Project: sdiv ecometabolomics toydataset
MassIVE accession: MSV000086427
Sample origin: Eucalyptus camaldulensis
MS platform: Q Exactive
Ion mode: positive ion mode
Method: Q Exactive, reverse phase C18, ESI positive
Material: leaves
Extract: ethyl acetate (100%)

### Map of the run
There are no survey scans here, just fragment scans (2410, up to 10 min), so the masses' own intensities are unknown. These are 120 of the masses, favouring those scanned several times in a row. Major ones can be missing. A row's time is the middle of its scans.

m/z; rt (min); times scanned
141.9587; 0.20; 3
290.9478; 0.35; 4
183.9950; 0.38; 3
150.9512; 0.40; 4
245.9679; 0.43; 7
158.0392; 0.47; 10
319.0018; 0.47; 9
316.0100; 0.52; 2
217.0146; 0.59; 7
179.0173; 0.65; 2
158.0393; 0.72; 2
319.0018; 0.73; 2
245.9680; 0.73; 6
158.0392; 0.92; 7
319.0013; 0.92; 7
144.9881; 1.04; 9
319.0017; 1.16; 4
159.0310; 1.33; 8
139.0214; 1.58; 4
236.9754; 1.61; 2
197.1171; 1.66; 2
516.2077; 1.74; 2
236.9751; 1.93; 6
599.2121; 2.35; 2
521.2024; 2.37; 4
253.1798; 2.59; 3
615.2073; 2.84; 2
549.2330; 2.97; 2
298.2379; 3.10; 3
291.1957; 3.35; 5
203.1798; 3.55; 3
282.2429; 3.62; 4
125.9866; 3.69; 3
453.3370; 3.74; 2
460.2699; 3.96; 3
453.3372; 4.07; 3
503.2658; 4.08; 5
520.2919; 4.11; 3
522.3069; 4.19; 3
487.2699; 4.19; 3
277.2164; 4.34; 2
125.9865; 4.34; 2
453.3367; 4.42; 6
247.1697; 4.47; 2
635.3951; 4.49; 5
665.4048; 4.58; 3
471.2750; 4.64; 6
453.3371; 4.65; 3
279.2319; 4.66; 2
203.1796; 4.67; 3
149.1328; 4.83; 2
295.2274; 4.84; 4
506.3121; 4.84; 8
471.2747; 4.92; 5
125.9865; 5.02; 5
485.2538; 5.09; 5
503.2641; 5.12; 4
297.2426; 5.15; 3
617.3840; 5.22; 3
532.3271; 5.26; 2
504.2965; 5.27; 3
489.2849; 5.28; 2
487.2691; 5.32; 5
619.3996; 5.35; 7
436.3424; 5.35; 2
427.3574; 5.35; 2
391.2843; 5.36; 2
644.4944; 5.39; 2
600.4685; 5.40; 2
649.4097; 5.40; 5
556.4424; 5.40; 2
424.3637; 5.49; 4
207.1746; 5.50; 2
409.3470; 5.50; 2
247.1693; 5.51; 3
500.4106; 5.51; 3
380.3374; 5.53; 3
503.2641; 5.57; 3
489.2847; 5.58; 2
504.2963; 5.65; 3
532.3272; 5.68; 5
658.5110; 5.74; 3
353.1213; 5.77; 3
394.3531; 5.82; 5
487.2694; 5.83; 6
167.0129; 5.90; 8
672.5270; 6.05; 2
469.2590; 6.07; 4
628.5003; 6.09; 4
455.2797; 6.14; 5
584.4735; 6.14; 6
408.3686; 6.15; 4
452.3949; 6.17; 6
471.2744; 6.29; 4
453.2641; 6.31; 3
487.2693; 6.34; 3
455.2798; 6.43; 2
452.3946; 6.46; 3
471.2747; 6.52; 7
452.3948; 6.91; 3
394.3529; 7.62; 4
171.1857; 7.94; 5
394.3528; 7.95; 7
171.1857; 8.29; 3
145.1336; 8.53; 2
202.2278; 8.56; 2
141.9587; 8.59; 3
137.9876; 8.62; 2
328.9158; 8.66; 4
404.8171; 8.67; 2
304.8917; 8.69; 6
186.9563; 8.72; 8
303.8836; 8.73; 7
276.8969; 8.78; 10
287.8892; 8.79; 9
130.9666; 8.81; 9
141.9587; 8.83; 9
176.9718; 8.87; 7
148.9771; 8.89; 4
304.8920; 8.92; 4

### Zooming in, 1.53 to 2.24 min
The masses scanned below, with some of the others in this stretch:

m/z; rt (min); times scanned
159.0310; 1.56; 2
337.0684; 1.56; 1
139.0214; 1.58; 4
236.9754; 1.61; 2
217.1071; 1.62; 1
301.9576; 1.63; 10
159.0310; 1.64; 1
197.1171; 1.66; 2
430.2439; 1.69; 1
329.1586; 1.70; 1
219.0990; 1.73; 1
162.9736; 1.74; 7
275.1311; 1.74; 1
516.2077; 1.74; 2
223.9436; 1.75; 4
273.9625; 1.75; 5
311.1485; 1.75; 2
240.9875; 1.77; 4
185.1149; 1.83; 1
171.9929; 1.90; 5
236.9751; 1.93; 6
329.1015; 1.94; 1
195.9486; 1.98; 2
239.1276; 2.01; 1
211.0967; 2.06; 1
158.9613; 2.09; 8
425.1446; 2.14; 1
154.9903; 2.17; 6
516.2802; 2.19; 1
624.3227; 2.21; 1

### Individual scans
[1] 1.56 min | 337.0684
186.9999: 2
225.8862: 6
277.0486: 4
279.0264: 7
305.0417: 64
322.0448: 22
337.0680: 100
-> Tentative composition C17H14NaO6+. Confidence 0.69.
Peaks: 337.0680 = precursor | 322.0448 = C16H11NaO6+• | 305.0417 = C16H10NaO5+ (CH4O lost) | 279.0264 = C14H8NaO5+ (C3H6O lost) | 277.0486 = C15H10NaO4+ (C2H4O2 lost)

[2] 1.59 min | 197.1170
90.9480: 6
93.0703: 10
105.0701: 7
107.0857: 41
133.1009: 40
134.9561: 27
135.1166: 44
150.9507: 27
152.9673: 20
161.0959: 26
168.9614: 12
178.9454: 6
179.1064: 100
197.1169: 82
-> C11H16O3, [M+H]+: Loliolide or an isomer (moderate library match). CC1(C)CC(O)CC2(C)OC(=O)C=C12. Compound class: Organoheterocyclic compounds / Benzofurans.
Peaks: 197.1169 = precursor | 179.1064 = C11H15O2+ (H2O lost) | 161.0959 = C11H13O+ (2 H2O lost) | 135.1166 = C10H15+ (CH2O3 lost) | 133.1009 = C10H13+ (CH2O2 + H2O lost) | 107.0857 = C8H11+ (C3H6O3 lost) | 105.0701 = C8H9+ (C3H8O3 lost) | 93.0703 = C7H9+

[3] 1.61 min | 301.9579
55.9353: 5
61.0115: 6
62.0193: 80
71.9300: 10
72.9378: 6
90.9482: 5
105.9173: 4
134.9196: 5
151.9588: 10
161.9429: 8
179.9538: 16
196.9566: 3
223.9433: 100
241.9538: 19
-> Reads as inorganic or metal-containing ion. Confidence 0.80.

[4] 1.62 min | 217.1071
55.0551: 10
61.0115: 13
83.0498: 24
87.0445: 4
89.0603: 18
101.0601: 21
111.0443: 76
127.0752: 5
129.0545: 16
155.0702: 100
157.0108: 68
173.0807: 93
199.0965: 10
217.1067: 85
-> [M+H]+ of C10H16O5; best candidate, uncertain: Lactone G (AA-DEG), O=C1CCCCC(=O)OCCOCCO1. Confidence 0.61.
Peaks: 217.1067 = precursor | 199.0965 = C10H15O4+ (H2O lost) | 173.0807 = C8H13O4+ (C2H4O lost) | 155.0702 = C8H11O3+ (C2H6O2 lost) | 129.0545 = C6H9O3+ (C4H8O2 lost) | 127.0752 = C7H11O2+ (C3H6O3 lost) | 111.0443 = C6H7O2+ | 101.0601 = C5H9O2+ | 89.0603 = C4H9O2+ | 83.0498 = C5H7O+ | 55.0551 = C4H7+
Structure candidates for C10H16O5 [M+H]+, most likely first: Lactone G (AA-DEG), O=C1CCCCC(=O)OCCOCCO1: 0.61 | 9,10-dimethyl-1,4,7-trioxacycloundecane-8,11-dione, CC1C(=O)OCCOCCOC(=O)C1C: 0.03 | none of these: 0.36

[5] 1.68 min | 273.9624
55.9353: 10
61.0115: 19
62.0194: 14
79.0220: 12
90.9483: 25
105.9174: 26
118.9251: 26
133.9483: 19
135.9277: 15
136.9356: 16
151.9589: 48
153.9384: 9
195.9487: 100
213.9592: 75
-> Reads as inorganic or metal-containing ion. Confidence 0.80.

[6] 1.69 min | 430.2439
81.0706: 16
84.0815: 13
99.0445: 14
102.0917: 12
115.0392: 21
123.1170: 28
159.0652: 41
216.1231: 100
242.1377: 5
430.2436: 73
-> Likely COC(=O)CCC(=O)OCCN1C(C)(C)CC(OC(=O)CCC(=O)OC)CC1(C)C (C21H35NO8, [M+H]+). Confidence 0.77. Likely class: Carboxylic acids and derivatives.
Peaks: 430.2436 = precursor | 216.1231 = C10H18NO4+ | 159.0652 = C7H11O4+ (piece *CCOC(=O)CCC(=O)OC) | 123.1170 = C9H15+ | 115.0392 = C5H7O3+ (piece *C(=O)CCC(=O)OC) | 102.0917 = C5H12NO+ | 99.0445 = C5H7O2+ | 84.0815 = C5H10N+ tetrahydropyridinium (piperidine type) | 81.0706 = C6H9+
Structure candidates for C21H35NO8 [M+H]+, most likely first: COC(=O)CCC(=O)OCCN1C(C)(C)CC(OC(=O)CCC(=O)OC)CC1(C)C: 0.77 | none of these: 0.23

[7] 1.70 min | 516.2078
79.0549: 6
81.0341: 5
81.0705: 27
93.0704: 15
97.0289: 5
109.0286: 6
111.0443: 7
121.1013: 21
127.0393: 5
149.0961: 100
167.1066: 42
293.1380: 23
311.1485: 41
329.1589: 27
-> Likely formula C23H30O12 ([M+NH4]+, ion C23H34NO12+). Confidence 0.98. Likely class: Saccharolipids.
Peaks: 329.1589 = C16H25O7+ | 311.1485 = C16H23O6+ | 293.1380 = C16H21O5+ | 167.1066 = C10H15O2+ | 149.0961 = C10H13O+ | 127.0393 = C6H7O3+ | 121.1013 = C9H13+ | 111.0443 = C6H7O2+ | 109.0286 = C6H5O2+ | 97.0289 = C5H5O2+ | 93.0704 = C7H9+ | 81.0705 = C6H9+ | 81.0341 = C5H5O+ | 79.0549 = C6H7+
Structure candidates for C23H30O12 [M+NH4]+, most likely first: Eucaglobulin, CC(C)(O)C1CC=C(C(=O)OCC2OC(OC(=O)c3cc(O)c(O)c(O)c3)C(O)C(O)C2O)CC1: 0.26 | Eucalmaidin B, CC(C)(O)C1CC=C(C(=O)OCC2OC(Oc3c(O)cc(C(=O)O)cc3O)C(O)C(O)C2O)CC1: 0.10 | cypellocarpin A, CC(C)(O)C1CC=C(C(=O)OCC2OC(Oc3cc(C(=O)O)cc(O)c3O)C(O)C(O)C2O)CC1: 0.09 | none of these: 0.55

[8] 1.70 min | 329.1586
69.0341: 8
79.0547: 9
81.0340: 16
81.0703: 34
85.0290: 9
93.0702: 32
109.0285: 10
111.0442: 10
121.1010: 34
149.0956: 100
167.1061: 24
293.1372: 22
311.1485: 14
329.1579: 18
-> The ion is C16H25O7+. Confidence 0.99.
Peaks: 329.1579 = precursor | 311.1485 = C16H23O6+ (H2O lost) | 167.1061 = C10H15O2+ | 149.0956 = C10H13O+ | 121.1010 = C9H13+ | 111.0442 = C6H7O2+ | 109.0285 = C6H5O2+ | 93.0702 = C7H9+ | 85.0290 = C4H5O2+ | 81.0703 = C6H9+ | 81.0340 = C5H5O+ | 79.0547 = C6H7+ | 69.0341 = C4H5O+

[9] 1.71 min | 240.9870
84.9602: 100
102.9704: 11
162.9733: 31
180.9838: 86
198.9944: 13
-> Reads as inorganic or metal-containing ion. This scan alone may not settle the call. Confidence 0.74.

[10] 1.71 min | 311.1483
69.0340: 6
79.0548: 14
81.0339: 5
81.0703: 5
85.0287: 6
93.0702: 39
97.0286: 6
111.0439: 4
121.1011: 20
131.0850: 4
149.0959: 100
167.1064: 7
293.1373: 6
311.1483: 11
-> The ion is C16H23O6+. Confidence 1.00.
Peaks: 311.1483 = precursor | 167.1064 = C10H15O2+ | 149.0959 = C10H13O+ | 131.0850 = C10H11+ | 121.1011 = C9H13+ | 111.0439 = C6H7O2+ | 97.0286 = C5H5O2+ | 93.0702 = C7H9+ | 85.0287 = C4H5O2+ | 81.0703 = C6H9+ | 81.0339 = C5H5O+ | 79.0548 = C6H7+ | 69.0340 = C4H5O+
Structure candidates for C16H26O8 [M+H-2H2O]+, most likely first: CC(C)(O)C1CC=C(C(=O)OCC(O)C(O)C(O)C(O)C=O)CC1: 0.09 | Eucalmaidin a, CC(C)(O)C1CC=C(C(=O)OCC2OC(O)C(O)C(O)C2O)CC1: 0.05 | none of these: 0.86

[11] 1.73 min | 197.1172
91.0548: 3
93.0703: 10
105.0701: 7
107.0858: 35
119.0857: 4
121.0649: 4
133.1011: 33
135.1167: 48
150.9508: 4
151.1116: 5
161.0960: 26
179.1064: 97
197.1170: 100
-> Putatively Loliolide (C11H16O3, [M+H]+): CC1(C)CC(O)CC2(C)OC(=O)C=C12. Belongs to Organoheterocyclic compounds > Benzofurans.
Peaks: 197.1170 = precursor | 179.1064 = C11H15O2+ (H2O lost) | 161.0960 = C11H13O+ (2 H2O lost) | 151.1116 = C10H15O+ (CH2O2 lost) | 135.1167 = C10H15+ (CH2O3 lost) | 133.1011 = C10H13+ (CH2O2 + H2O lost) | 121.0649 = C8H9O+ (C3H8O2 lost) | 119.0857 = C9H11+ (C2H6O3 lost) | 107.0858 = C8H11+ (C3H6O3 lost) | 105.0701 = C8H9+ (C3H8O3 lost) | 93.0703 = C7H9+ | 91.0548 = C7H7+

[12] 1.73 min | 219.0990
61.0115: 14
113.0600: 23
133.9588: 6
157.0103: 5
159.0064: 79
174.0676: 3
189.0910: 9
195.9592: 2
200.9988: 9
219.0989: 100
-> Appears at about the same time as scan 11, and together they fit one molecule, C11H16O3, as [M+H]+ there and [M+Na]+ here. The ion is then C11H16NaO3+.

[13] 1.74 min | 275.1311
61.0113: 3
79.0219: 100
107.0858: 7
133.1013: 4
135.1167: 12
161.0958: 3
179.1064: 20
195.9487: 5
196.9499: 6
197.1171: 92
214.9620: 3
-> Candidate ion formulas, none certain: C13H23O4S+ 0.82. If right, neutral C13H22O4S, [M+H]+. Assuming C13H23O4S+: assigned product ions: 197.1171 C11H17O3+, 179.1064 C11H15O2+, 135.1167 C10H15+, 107.0858 C8H11+, 79.0219 C2H7OS+.

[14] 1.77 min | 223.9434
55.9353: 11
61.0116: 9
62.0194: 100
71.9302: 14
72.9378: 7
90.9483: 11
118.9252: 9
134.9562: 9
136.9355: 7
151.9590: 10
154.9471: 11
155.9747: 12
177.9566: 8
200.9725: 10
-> Reads as inorganic or metal-containing ion. Confidence 0.80.

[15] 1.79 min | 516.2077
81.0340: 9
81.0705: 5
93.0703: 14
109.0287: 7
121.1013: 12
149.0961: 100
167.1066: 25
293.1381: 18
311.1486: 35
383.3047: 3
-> Likely formula C23H30O12 ([M+NH4]+, ion C23H34NO12+). Confidence 0.98. Likely class: Saccharolipids.
Peaks: 311.1486 = C16H23O6+ | 293.1381 = C16H21O5+ | 167.1066 = C10H15O2+ | 149.0961 = C10H13O+ | 121.1013 = C9H13+ | 109.0287 = C6H5O2+ | 93.0703 = C7H9+ | 81.0705 = C6H9+ | 81.0340 = C5H5O+
Structure candidates for C23H30O12 [M+NH4]+, most likely first: Eucaglobulin, CC(C)(O)C1CC=C(C(=O)OCC2OC(OC(=O)c3cc(O)c(O)c(O)c3)C(O)C(O)C2O)CC1: 0.26 | Eucalmaidin B, CC(C)(O)C1CC=C(C(=O)OCC2OC(Oc3c(O)cc(C(=O)O)cc3O)C(O)C(O)C2O)CC1: 0.10 | cypellocarpin A, CC(C)(O)C1CC=C(C(=O)OCC2OC(Oc3cc(C(=O)O)cc(O)c3O)C(O)C(O)C2O)CC1: 0.09 | none of these: 0.55

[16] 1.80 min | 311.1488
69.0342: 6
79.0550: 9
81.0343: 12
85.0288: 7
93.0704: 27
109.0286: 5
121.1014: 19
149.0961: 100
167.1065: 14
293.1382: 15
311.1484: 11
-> The ion is C16H23O6+. Confidence 1.00.
Peaks: 311.1484 = precursor | 293.1382 = C16H21O5+ (H2O lost) | 167.1065 = C10H15O2+ | 149.0961 = C10H13O+ | 121.1014 = C9H13+ | 109.0286 = C6H5O2+ | 93.0704 = C7H9+ | 85.0288 = C4H5O2+ | 81.0343 = C5H5O+ | 79.0550 = C6H7+ | 69.0342 = C4H5O+

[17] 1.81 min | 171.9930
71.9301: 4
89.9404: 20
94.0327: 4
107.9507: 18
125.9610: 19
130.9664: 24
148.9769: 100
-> Reads as inorganic or metal-containing ion. Confidence 0.80.

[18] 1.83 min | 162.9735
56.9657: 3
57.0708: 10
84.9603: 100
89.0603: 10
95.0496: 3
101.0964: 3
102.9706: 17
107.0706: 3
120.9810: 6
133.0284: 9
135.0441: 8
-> No confident match or formula.

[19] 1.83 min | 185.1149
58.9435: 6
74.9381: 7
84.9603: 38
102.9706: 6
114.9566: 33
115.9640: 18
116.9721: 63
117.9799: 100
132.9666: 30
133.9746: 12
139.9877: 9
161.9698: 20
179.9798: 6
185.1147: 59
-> Reads as inorganic or metal-containing ion. Confidence 0.80.

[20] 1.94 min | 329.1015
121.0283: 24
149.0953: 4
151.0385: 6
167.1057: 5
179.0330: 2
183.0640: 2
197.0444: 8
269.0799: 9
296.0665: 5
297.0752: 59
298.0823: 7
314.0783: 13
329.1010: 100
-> Precursor loses CH4O to 297.0752, C2H4O2 to 269.0799.

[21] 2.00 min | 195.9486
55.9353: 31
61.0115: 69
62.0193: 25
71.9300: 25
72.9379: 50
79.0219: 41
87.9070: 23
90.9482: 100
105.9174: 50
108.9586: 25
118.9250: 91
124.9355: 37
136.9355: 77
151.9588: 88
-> Reads as inorganic or metal-containing ion. Confidence 0.80.

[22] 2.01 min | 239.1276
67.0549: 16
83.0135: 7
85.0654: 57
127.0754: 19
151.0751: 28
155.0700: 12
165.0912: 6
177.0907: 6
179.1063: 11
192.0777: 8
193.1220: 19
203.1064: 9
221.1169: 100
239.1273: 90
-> Likely formula C13H18O4 ([M+H]+, ion C13H19O4+). Confidence 0.92.
Peaks: 239.1273 = precursor | 221.1169 = C13H17O3+ (H2O lost) | 203.1064 = C13H15O2+ (2 H2O lost) | 193.1220 = C12H17O2+ (CH2O2 lost) | 179.1063 = C11H15O2+ (C2H4O2 lost) | 177.0907 = C11H13O2+ (C2H6O2 lost) | 165.0912 = C10H13O2+ (C3H6O2 lost) | 155.0700 = C8H11O3+ (C5H8O lost) | 151.0751 = C9H11O2+ (C4H8O2 lost) | 127.0754 = C7H11O2+ | 85.0654 = C5H9O+ | 83.0135 = C4H3O2+ | 67.0549 = C5H7+
Structure candidates for C13H18O4 [M+H]+, most likely first: CCC(C)C(=O)c1c(O)c(C)c(O)c(C)c1O (in silico): 0.14 | Aspidinol D, CCC(C)C(=O)c1c(O)cc(OC)c(C)c1O: 0.08 | CCC(C)C(=O)c1c(OC)cc(O)c(C)c1O: 0.03 | none of these: 0.75

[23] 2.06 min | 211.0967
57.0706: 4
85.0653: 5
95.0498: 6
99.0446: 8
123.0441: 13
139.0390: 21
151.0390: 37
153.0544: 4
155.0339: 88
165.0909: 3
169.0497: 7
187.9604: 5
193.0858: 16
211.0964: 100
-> Level 3: C11H14O4 | [M+H]+ | phlorisovalerophenone or isomer | CC(C)CC(=O)c1c(O)cc(O)cc1O. Compound class: Organooxygen compounds.
Peaks: 211.0964 = precursor | 193.0858 = C11H13O3+ (H2O lost) | 169.0497 = C8H9O4+ (C3H6 lost) | 165.0909 = C10H13O2+ (CH2O2 lost) | 155.0339 = C7H7O4+ (C4H8 lost) | 153.0544 = C8H9O3+ (C3H6O lost) | 151.0390 = C8H7O3+ (C3H8O lost) | 139.0390 = C7H7O3+ (C4H8O lost) | 123.0441 = C7H7O2+ (C4H8O2 lost) | 95.0498 = C6H7O+

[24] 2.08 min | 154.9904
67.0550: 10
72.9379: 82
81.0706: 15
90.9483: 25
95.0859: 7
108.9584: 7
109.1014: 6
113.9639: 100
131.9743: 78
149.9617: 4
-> Reads as inorganic or metal-containing ion. Confidence 0.80.

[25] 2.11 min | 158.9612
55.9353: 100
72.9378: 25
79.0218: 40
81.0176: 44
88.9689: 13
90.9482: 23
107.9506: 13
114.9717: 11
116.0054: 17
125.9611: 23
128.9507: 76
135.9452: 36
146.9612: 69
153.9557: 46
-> Reads as inorganic or metal-containing ion. Confidence 0.80.

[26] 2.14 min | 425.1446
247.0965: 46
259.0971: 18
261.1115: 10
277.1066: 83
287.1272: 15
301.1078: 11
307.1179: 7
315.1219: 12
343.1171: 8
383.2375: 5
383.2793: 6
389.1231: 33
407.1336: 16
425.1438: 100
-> Tentative composition C20H25O10+. Confidence 0.83.
Peaks: 425.1438 = precursor | 407.1336 = C20H23O9+ (H2O lost) | 389.1231 = C20H21O8+ (2 H2O lost) | 343.1171 = C19H19O6+ | 315.1219 = C18H19O5+ | 307.1179 = C16H19O6+ | 301.1078 = C17H17O5+ | 287.1272 = C17H19O4+ | 277.1066 = C15H17O5+ | 259.0971 = C15H15O4+ | 247.0965 = C14H15O4+

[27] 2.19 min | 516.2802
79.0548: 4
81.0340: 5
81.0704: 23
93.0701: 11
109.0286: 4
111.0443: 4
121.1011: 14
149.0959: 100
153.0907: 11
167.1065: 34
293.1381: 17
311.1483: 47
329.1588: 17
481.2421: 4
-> Likely formula C25H38O10 ([M+NH4]+, ion C25H42NO10+). Confidence 0.99.
Peaks: 481.2421 = C25H37O9+ (H2O + NH3 lost) | 329.1588 = C16H25O7+ | 311.1483 = C16H23O6+ | 293.1381 = C16H21O5+ | 167.1065 = C10H15O2+ | 153.0907 = C9H13O2+ | 149.0959 = C10H13O+ | 121.1011 = C9H13+ | 111.0443 = C6H7O2+ | 93.0701 = C7H9+ | 81.0704 = C6H9+ | 81.0340 = C5H5O+ | 79.0548 = C6H7+

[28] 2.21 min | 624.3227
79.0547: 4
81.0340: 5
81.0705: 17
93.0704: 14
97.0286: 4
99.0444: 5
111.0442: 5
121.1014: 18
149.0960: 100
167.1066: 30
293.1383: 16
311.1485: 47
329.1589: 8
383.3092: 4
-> Candidate ion formulas, none certain: C28H50NO14+ 0.72; C32H52NO7P2+ 0.15. If right, neutral C28H46O14, [M+NH4]+. Assuming C28H50NO14+: assigned ions: 329.1589 C16H25O7+, 311.1485 C16H23O6+, 293.1383 C16H21O5+, 167.1066 C10H15O2+, 149.0960 C10H13O+, 121.1014 C9H13+, 111.0442 C6H7O2+, 99.0444 C5H7O2+, 93.0704 C7H9+, 81.0705 C6H9+, 81.0340 C5H5O+.

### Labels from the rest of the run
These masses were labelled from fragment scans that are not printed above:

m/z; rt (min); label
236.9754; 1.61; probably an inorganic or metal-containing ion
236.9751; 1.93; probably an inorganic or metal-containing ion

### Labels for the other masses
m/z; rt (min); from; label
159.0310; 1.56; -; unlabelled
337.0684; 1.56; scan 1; tentatively C17H14NaO6+
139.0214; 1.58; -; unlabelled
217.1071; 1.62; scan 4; tentatively Lactone G (AA-DEG), C10H16O5 [M+H]+, usually a lab contaminant
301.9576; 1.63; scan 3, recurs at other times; probably an inorganic or metal-containing ion (perhaps background, or a peak's tail)
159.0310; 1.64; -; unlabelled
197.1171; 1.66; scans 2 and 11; putatively Loliolide, C11H16O3 [M+H]+
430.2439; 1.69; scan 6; likely COC(=O)CCC(=O)OCCN1C(C)(C)CC(OC(=O)CCC(=O)OC)CC1(C)C, C21H35NO8 [M+H]+, usually a lab contaminant
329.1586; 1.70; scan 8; C16H25O7+
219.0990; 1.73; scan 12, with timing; probably [M+Na]+ of the molecule that gives 197.1171 (putatively Loliolide)
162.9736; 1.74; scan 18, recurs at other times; unlabelled (perhaps background, or a peak's tail)
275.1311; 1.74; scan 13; unlabelled
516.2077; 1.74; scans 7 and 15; probably C23H30O12 [M+NH4]+
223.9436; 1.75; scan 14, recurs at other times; probably an inorganic or metal-containing ion (perhaps background, or a peak's tail)
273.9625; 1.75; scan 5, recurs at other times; probably an inorganic or metal-containing ion (perhaps background, or a peak's tail)
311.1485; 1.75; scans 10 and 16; C16H23O6+
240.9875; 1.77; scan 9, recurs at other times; probably an inorganic or metal-containing ion (perhaps background, or a peak's tail)
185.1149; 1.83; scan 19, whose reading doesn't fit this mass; unlabelled
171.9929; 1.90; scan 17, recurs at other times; probably an inorganic or metal-containing ion (perhaps background, or a peak's tail)
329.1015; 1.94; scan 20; unlabelled
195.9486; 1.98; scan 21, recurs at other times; probably an inorganic or metal-containing ion (perhaps background, or a peak's tail)
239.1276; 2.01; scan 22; probably C13H18O4 [M+H]+
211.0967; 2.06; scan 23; tentatively phlorisovalerophenone or an isomer, C11H14O4 [M+H]+
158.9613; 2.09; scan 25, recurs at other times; probably an inorganic or metal-containing ion (perhaps background, or a peak's tail)
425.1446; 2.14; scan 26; tentatively C20H25O10+
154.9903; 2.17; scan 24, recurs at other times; probably an inorganic or metal-containing ion (perhaps background, or a peak's tail)
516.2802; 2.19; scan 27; probably C25H38O10 [M+NH4]+
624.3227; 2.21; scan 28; unlabelled

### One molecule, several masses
- At 1.66 min, 2 masses probably come from one molecule, putatively Loliolide (C11H16O3): 197.1171 [M+H]+ and 219.0990 [M+Na]+.